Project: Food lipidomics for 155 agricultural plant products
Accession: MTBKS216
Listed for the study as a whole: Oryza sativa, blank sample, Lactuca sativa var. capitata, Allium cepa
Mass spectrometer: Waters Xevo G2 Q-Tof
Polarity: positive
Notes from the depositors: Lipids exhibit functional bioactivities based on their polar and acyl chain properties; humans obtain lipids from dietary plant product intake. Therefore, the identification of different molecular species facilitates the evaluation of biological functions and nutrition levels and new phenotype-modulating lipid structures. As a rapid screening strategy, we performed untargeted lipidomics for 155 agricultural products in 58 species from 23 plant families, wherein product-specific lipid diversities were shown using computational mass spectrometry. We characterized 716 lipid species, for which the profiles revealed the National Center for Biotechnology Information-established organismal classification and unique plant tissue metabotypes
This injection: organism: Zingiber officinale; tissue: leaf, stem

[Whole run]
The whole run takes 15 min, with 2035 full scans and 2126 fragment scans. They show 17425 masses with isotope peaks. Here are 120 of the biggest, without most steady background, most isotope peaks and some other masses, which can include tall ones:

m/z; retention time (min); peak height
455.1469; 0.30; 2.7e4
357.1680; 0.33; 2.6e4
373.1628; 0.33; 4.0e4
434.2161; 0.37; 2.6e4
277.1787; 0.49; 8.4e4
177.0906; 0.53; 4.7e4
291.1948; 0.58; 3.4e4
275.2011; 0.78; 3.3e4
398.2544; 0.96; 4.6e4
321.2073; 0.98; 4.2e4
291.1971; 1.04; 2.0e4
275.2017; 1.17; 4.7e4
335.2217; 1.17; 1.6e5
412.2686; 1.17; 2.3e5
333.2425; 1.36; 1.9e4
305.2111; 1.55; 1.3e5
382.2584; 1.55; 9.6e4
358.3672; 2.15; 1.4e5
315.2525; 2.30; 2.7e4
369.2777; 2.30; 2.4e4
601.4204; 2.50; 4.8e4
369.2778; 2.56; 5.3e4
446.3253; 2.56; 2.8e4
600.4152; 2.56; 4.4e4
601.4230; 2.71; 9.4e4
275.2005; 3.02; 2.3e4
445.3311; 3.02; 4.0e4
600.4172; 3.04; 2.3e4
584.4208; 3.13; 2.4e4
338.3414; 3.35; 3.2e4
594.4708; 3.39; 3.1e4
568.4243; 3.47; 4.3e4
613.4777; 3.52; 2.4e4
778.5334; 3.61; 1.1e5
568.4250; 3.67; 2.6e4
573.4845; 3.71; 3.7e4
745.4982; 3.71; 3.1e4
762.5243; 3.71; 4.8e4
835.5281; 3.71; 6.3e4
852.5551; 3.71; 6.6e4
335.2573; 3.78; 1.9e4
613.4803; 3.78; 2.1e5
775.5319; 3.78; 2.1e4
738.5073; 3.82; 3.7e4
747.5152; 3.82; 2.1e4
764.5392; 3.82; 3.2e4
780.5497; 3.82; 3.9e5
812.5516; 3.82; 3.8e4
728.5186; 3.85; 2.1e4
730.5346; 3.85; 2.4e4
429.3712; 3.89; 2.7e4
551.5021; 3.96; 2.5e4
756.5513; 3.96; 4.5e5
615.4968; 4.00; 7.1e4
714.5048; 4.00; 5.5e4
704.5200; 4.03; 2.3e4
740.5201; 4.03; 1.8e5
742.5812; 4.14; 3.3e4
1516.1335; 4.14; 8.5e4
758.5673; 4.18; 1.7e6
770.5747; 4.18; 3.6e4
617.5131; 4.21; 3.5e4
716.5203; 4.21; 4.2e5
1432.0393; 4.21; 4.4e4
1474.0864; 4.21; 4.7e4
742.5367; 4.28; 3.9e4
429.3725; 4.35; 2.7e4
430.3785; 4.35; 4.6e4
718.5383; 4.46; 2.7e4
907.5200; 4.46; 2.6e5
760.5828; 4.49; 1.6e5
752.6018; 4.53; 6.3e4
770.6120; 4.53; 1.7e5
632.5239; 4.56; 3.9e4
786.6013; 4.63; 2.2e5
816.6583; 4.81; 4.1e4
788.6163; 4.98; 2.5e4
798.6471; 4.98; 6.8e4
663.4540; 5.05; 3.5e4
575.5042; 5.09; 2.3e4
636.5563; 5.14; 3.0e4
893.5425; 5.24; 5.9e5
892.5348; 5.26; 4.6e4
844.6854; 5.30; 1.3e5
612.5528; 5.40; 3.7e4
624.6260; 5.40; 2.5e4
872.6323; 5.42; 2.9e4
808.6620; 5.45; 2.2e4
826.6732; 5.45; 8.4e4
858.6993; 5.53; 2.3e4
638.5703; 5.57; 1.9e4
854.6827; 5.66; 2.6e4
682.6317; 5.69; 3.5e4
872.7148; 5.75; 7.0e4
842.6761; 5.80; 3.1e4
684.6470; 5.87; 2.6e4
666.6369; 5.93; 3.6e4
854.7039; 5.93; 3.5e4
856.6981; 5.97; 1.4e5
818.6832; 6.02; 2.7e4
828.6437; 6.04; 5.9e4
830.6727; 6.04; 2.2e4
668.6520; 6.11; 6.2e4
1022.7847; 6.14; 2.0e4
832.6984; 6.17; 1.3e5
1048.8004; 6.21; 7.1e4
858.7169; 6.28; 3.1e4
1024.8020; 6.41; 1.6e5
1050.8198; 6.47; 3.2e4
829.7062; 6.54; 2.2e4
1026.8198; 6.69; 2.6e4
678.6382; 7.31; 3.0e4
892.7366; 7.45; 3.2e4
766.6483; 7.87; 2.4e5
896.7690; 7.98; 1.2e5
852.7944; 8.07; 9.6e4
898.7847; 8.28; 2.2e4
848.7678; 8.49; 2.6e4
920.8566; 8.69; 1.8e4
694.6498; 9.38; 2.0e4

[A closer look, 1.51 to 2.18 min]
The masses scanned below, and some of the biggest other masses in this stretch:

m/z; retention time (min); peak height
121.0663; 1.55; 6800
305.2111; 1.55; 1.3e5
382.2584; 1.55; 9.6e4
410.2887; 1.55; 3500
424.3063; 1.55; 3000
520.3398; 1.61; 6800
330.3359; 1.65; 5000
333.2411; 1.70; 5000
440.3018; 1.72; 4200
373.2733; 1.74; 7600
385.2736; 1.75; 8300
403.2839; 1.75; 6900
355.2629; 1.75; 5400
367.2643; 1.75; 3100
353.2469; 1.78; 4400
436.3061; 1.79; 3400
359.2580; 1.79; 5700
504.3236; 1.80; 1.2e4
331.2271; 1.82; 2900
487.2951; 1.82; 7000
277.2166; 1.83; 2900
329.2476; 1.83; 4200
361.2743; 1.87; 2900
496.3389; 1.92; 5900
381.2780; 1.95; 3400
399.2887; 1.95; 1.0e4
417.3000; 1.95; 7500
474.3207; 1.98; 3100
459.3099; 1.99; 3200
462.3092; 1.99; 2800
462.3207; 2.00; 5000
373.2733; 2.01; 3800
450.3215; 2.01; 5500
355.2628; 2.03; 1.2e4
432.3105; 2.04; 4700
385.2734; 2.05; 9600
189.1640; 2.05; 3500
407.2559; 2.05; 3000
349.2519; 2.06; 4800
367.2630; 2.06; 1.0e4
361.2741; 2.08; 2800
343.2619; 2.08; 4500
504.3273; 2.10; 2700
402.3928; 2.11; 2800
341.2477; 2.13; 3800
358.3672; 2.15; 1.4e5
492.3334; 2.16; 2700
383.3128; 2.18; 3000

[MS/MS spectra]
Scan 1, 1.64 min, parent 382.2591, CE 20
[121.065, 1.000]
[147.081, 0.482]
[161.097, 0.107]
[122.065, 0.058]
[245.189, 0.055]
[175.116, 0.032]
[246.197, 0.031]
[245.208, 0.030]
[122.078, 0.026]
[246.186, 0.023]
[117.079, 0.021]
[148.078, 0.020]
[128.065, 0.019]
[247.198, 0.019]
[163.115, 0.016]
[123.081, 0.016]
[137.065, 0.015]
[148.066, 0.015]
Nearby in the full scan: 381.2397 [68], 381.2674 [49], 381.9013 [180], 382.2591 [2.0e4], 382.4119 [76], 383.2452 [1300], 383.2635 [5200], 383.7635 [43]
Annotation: Likely formula C21H32O5 ([M+NH4]+, ion C21H36NO5+). Estimated probability 0.98. Class: Fatty Acyls.
Possible structures for C21H32O5 [M+NH4]+ (probability): CCCCCC(CC(CCc1cccc(OC)c1)OC(C)=O)OC(C)=O (in silico), p=7%; CCCCCC(CC(CCc1ccc(OC)cc1)OC(C)=O)OC(C)=O (in silico), p=3%; other, p=90%
Peak formulas, by exact mass: 121.065 = C8H9O+; 147.081 = C10H11O+; 161.097 = C11H13O+; 245.189 = C17H25O+

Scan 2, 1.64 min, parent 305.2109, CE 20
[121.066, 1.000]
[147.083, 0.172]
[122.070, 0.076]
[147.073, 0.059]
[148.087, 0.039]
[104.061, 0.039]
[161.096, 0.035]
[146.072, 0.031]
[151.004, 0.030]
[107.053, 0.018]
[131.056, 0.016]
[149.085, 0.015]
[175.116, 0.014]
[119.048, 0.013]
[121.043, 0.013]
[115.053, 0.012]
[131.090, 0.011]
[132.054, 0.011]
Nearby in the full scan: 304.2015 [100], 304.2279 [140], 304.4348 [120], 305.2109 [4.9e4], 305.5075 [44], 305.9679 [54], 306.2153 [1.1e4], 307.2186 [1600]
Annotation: Best ion formula, uncertain: C19H29O3+. Another ion of the same compound would help confirm this. Some main peaks are unassigned, so the spectrum may be mixed.

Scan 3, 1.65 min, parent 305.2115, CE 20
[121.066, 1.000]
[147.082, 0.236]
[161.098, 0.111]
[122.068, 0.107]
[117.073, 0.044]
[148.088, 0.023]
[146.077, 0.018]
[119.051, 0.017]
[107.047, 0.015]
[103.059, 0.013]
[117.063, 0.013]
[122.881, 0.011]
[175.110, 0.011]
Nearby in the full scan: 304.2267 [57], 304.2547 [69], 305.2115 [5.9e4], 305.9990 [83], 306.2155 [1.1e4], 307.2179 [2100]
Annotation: Ranked ion formulas (unconfirmed): C19H29O3+, score 0.49. Fragments with one fitting formula: 121.066 C8H9O+.

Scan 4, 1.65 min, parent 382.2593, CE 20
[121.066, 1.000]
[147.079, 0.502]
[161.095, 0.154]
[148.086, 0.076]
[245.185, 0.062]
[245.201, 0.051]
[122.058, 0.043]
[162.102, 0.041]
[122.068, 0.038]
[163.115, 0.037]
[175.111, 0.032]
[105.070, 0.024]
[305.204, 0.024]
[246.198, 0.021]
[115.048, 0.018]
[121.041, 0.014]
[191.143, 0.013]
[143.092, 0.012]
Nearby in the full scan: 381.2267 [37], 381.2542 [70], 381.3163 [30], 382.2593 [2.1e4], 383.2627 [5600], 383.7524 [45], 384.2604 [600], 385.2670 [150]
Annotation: Likely formula C21H32O5 ([M+NH4]+, ion C21H36NO5+). Estimated probability 0.98. Class: Fatty Acyls.
Possible structures for C21H32O5 [M+NH4]+ (probability): CCCCCC(CC(CCc1cccc(OC)c1)OC(C)=O)OC(C)=O (in silico), p=7%; CCCCCC(CC(CCc1ccc(OC)cc1)OC(C)=O)OC(C)=O (in silico), p=3%; other, p=90%
Peak formulas, by exact mass: 121.066 = C8H9O+; 147.079 = C10H11O+

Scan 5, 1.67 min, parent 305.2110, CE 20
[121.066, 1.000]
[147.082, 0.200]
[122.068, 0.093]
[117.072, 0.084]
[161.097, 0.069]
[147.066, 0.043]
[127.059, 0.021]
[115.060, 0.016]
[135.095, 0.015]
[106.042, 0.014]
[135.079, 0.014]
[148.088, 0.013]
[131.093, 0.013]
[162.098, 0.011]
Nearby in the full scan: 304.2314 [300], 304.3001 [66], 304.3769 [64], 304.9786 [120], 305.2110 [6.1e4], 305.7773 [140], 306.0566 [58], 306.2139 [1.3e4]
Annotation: Best ion formula, uncertain: C19H29O3+. Another ion of the same compound would help confirm this.

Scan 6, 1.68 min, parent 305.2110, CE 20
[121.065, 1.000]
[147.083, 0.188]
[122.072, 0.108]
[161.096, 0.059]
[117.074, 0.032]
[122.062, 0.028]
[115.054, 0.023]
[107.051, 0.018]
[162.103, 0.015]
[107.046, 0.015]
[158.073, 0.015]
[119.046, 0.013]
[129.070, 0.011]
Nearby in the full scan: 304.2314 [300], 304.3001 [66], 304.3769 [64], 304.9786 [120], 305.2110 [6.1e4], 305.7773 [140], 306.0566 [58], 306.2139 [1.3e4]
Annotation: Best ion formula, uncertain: C19H29O3+. Estimated probability 0.66.
Peak formulas, by exact mass: 121.065 = C8H9O+; 122.072 = C8H10O+•; 161.096 = C11H13O+

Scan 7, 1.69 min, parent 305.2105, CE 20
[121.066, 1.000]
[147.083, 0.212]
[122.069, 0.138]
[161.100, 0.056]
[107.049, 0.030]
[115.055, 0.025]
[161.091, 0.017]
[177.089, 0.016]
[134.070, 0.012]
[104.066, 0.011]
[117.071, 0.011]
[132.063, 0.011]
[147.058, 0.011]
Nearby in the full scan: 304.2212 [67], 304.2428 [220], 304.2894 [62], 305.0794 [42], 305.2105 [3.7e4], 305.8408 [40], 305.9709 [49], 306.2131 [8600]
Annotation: Best ion formula, uncertain: C19H29O3+. Another ion of the same compound would help confirm this. Estimated probability 0.82.
Peak formulas, by exact mass: 121.066 = C8H9O+

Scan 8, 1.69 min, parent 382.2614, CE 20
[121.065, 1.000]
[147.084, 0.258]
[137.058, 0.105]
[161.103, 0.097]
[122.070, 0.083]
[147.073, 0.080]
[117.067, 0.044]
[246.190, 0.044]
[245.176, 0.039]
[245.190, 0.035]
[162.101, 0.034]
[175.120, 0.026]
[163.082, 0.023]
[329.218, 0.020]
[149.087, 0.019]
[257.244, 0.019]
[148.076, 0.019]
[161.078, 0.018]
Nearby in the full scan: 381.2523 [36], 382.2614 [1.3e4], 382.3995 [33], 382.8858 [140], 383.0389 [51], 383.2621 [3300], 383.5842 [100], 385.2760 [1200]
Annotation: Ranked ion formulas (unconfirmed): C18H40NO5S+, score 0.09.

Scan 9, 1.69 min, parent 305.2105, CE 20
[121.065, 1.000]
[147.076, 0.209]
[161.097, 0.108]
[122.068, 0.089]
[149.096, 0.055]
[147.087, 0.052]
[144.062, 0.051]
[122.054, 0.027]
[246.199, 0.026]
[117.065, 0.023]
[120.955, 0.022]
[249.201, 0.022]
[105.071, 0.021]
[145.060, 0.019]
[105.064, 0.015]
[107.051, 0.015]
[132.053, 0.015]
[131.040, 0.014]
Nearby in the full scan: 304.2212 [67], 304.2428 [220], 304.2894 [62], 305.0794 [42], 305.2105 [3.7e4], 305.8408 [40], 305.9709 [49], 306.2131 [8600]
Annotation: Best ion formula, uncertain: C19H29O3+. Another ion of the same compound would help confirm this. Estimated probability 0.83.
Peak formulas, by exact mass: 121.065 = C8H9O+; 149.096 = C10H13O+; 161.097 = C11H13O+

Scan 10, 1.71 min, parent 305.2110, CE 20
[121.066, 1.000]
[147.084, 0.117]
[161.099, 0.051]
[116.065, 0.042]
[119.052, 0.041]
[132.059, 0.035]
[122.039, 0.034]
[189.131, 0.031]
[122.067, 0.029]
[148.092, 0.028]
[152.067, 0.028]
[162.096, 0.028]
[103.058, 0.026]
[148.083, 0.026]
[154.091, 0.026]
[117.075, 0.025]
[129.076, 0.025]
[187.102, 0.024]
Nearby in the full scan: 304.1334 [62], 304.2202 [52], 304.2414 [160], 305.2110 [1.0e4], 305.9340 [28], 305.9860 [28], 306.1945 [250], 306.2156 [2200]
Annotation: Best ion formula, uncertain: C19H29O3+. Another ion of the same compound would help confirm this. Estimated probability 0.76.
Peak formulas, by exact mass: 121.066 = C8H9O+

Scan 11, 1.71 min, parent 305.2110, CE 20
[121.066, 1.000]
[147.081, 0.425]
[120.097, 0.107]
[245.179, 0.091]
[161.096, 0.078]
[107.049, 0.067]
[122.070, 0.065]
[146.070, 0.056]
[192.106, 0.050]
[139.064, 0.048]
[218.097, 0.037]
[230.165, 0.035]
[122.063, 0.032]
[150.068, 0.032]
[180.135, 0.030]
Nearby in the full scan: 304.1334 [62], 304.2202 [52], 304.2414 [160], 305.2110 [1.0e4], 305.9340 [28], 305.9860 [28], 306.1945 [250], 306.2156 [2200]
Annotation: Best ion formula, uncertain: C19H29O3+. Another ion of the same compound would help confirm this.

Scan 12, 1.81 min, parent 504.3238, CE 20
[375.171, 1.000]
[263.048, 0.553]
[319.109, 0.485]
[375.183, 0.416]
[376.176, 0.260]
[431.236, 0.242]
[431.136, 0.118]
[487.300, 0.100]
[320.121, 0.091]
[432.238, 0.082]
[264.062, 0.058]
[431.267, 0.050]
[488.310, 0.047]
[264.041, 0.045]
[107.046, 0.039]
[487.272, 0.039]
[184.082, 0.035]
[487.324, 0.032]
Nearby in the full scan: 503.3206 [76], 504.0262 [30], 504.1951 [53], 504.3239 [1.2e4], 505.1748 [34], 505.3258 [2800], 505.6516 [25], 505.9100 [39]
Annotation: Likely formula C29H43O4P ([M+NH4]+, ion C29H47NO4P+). Another ion of the same compound would help confirm this. Estimated probability 0.71.
Peak formulas, by exact mass: 264.041 = C12H11NO4P+; 319.109 = C17H20O4P+; 375.171 = C21H28O4P+; 431.236 = C25H36O4P+ (C4H11N lost); 487.300 = C29H44O4P+ (NH3 lost)

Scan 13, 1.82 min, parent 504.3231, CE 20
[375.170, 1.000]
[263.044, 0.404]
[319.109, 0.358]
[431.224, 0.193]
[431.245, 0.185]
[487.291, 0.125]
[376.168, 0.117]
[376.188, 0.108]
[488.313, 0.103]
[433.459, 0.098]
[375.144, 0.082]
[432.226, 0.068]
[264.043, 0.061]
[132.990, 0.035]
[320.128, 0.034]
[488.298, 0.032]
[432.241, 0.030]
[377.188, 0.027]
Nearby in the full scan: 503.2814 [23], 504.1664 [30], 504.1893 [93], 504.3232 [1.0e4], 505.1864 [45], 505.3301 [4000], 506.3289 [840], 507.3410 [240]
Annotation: Likely formula C29H43O4P ([M+NH4]+, ion C29H47NO4P+). Another ion of the same compound would help confirm this. Estimated probability 0.73.
Peak formulas, by exact mass: 319.109 = C17H20O4P+; 375.170 = C21H28O4P+; 376.168 = C20H27NO4P+

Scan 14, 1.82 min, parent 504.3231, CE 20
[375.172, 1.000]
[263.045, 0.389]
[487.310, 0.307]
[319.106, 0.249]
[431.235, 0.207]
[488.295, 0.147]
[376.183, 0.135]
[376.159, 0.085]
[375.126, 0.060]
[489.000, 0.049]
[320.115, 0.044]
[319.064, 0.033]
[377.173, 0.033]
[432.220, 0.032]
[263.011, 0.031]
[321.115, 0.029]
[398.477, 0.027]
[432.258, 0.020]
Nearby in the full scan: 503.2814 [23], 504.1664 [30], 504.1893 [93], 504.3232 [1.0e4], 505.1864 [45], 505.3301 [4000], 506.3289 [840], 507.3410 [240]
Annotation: Likely formula C29H43O4P ([M+NH4]+, ion C29H47NO4P+). Another ion of the same compound would help confirm this. Estimated probability 0.73.
Peak formulas, by exact mass: 375.172 = C21H28O4P+; 431.235 = C25H36O4P+ (C4H11N lost); 488.295 = C28H43NO4P+ (CH4 lost)

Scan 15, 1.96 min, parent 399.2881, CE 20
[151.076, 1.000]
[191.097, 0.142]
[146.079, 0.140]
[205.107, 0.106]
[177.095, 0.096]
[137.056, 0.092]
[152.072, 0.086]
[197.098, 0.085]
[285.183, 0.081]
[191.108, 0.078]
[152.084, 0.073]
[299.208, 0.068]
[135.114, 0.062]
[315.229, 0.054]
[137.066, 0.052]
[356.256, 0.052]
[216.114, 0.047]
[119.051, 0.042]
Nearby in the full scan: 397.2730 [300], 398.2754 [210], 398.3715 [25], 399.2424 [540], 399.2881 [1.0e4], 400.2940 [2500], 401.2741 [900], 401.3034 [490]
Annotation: Best ion formula, uncertain: C26H39O3+. Estimated probability 0.59.
Peak formulas, by exact mass: 151.076 = C9H11O2+; 191.108 = C12H15O2+

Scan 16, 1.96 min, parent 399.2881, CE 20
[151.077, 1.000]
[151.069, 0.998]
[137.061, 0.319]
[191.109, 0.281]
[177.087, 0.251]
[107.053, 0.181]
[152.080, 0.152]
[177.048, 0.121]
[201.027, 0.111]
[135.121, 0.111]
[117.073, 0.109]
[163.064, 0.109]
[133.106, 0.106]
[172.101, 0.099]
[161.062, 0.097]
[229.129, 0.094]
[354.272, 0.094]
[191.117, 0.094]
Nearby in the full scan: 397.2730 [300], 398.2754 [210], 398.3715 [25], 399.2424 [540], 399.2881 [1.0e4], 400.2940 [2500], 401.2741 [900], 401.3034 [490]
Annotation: Fragments with one fitting formula: 137.061 C8H9O2+.

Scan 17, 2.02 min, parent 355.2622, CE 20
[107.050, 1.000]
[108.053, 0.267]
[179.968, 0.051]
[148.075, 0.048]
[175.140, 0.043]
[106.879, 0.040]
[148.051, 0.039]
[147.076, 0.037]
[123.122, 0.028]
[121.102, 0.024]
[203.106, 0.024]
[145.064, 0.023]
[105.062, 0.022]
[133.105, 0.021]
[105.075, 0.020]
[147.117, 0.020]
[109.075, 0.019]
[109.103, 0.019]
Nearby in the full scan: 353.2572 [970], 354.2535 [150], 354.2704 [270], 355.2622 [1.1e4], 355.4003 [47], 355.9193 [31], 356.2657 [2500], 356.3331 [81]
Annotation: Ranked ion formulas (unconfirmed): C24H35O2+, score 0.68. Fragments with one fitting formula: 107.050 C7H7O+.

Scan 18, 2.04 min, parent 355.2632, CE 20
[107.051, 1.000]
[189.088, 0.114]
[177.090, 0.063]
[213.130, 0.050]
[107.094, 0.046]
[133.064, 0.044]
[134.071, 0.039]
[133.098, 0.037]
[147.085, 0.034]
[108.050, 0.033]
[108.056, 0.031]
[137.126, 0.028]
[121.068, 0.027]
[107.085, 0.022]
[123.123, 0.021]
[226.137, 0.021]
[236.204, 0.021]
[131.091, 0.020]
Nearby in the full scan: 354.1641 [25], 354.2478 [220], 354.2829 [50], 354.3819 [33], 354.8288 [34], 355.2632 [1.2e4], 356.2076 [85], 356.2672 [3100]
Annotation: Best ion formula, uncertain: C24H35O2+. Some main peaks are unassigned, so the spectrum may be mixed.

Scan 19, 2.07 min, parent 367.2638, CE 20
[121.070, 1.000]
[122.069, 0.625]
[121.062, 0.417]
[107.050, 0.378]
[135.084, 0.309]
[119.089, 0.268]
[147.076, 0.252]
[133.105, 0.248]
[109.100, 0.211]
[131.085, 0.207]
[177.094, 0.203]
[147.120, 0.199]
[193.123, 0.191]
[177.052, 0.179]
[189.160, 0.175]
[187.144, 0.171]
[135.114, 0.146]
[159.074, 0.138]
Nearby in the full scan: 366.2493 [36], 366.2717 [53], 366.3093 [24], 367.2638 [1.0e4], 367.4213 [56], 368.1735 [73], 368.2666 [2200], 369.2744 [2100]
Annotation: Fragments with one fitting formula: 131.085 C10H11+, 107.050 C7H7O+.

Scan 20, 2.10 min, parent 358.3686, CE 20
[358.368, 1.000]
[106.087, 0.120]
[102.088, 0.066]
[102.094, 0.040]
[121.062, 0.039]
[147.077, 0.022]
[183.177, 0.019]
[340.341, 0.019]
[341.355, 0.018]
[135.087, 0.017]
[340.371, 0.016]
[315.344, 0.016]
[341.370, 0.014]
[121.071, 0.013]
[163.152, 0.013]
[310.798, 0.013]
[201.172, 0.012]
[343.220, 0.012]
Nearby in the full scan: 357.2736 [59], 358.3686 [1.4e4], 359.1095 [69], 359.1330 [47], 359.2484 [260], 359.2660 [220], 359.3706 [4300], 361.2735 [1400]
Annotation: Ion formula C22H48NO2+; adduct and structure open. This scan alone may not settle the call.

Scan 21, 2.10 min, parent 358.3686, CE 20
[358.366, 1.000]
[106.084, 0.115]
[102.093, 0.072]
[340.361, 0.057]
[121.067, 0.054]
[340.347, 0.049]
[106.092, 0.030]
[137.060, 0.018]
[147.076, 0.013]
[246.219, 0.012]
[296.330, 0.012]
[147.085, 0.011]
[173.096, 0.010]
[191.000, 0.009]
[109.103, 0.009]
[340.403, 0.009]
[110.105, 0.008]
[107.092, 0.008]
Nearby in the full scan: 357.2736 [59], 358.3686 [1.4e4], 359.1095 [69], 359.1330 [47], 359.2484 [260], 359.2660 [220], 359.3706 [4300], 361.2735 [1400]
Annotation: Ion formula C22H48NO2+; adduct and structure open. This scan alone may not settle the call.

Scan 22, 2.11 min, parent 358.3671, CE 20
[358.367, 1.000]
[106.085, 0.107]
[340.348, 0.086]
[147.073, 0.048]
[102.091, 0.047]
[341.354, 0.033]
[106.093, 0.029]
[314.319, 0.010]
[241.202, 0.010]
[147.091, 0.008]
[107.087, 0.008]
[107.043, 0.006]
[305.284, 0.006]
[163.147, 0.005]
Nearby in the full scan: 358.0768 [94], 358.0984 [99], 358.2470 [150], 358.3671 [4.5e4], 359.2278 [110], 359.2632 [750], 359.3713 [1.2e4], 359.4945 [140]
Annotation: Best ion formula, uncertain: C22H48NO2+.

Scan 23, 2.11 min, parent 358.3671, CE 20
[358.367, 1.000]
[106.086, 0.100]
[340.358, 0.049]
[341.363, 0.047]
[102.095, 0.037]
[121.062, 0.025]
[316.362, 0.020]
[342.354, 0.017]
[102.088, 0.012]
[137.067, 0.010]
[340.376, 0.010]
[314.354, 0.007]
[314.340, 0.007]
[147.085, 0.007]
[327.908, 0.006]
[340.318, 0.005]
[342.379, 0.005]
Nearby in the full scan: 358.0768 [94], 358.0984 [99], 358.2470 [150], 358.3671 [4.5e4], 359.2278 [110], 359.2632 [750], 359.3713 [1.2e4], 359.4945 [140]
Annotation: Ion formula C22H48NO2+; adduct and structure open.

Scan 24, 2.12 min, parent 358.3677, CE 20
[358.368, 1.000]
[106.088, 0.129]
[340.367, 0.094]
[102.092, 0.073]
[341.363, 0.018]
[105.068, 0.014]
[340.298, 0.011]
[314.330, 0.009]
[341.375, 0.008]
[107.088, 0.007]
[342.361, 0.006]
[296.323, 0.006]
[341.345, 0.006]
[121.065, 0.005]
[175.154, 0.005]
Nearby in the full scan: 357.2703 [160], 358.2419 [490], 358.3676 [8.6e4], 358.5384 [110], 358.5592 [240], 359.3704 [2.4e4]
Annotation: Ion formula C22H48NO2+; adduct and structure open. This scan alone may not settle the call.

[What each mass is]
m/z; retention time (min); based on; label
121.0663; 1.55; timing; probably an in-source fragment of the molecule that gives 382.2584 (C21H32O5)
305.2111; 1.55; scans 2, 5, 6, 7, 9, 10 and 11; tentatively C19H29O3+ (the spectrum may be mixed)
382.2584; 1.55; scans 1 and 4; probably C21H32O5 [M+NH4]+
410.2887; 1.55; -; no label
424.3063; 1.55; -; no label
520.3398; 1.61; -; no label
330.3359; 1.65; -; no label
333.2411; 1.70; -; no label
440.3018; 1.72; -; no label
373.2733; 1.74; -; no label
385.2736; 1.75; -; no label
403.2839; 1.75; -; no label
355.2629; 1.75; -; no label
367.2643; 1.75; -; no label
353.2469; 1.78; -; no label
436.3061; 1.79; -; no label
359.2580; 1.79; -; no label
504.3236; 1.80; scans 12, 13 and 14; probably C29H43O4P [M+NH4]+
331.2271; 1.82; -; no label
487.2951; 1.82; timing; probably [M+H]+ of the molecule that gives 504.3236 (C29H43O4P)
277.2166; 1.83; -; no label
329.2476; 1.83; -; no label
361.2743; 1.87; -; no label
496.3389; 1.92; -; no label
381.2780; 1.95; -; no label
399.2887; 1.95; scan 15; tentatively C26H39O3+
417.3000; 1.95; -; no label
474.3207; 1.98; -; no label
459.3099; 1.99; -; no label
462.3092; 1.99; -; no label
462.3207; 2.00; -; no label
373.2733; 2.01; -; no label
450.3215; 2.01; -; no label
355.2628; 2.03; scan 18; tentatively C24H35O2+ (the spectrum may be mixed)
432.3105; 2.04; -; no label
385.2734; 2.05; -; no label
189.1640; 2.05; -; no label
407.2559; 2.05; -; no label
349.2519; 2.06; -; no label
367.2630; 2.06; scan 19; no label
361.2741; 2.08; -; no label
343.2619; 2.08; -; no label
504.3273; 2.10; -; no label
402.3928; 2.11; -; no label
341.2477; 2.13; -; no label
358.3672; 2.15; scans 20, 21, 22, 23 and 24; probably C22H48NO2+
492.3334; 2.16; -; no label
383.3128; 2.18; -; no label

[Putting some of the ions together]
- At 1.55 min, 2 masses probably come from one molecule, C21H32O5: 382.2584 [M+NH4]+ and 121.0663 fragment.
- At 1.80 min, 2 masses probably come from one molecule, C29H43O4P: 504.3236 [M+NH4]+ and 487.2951 [M+H]+.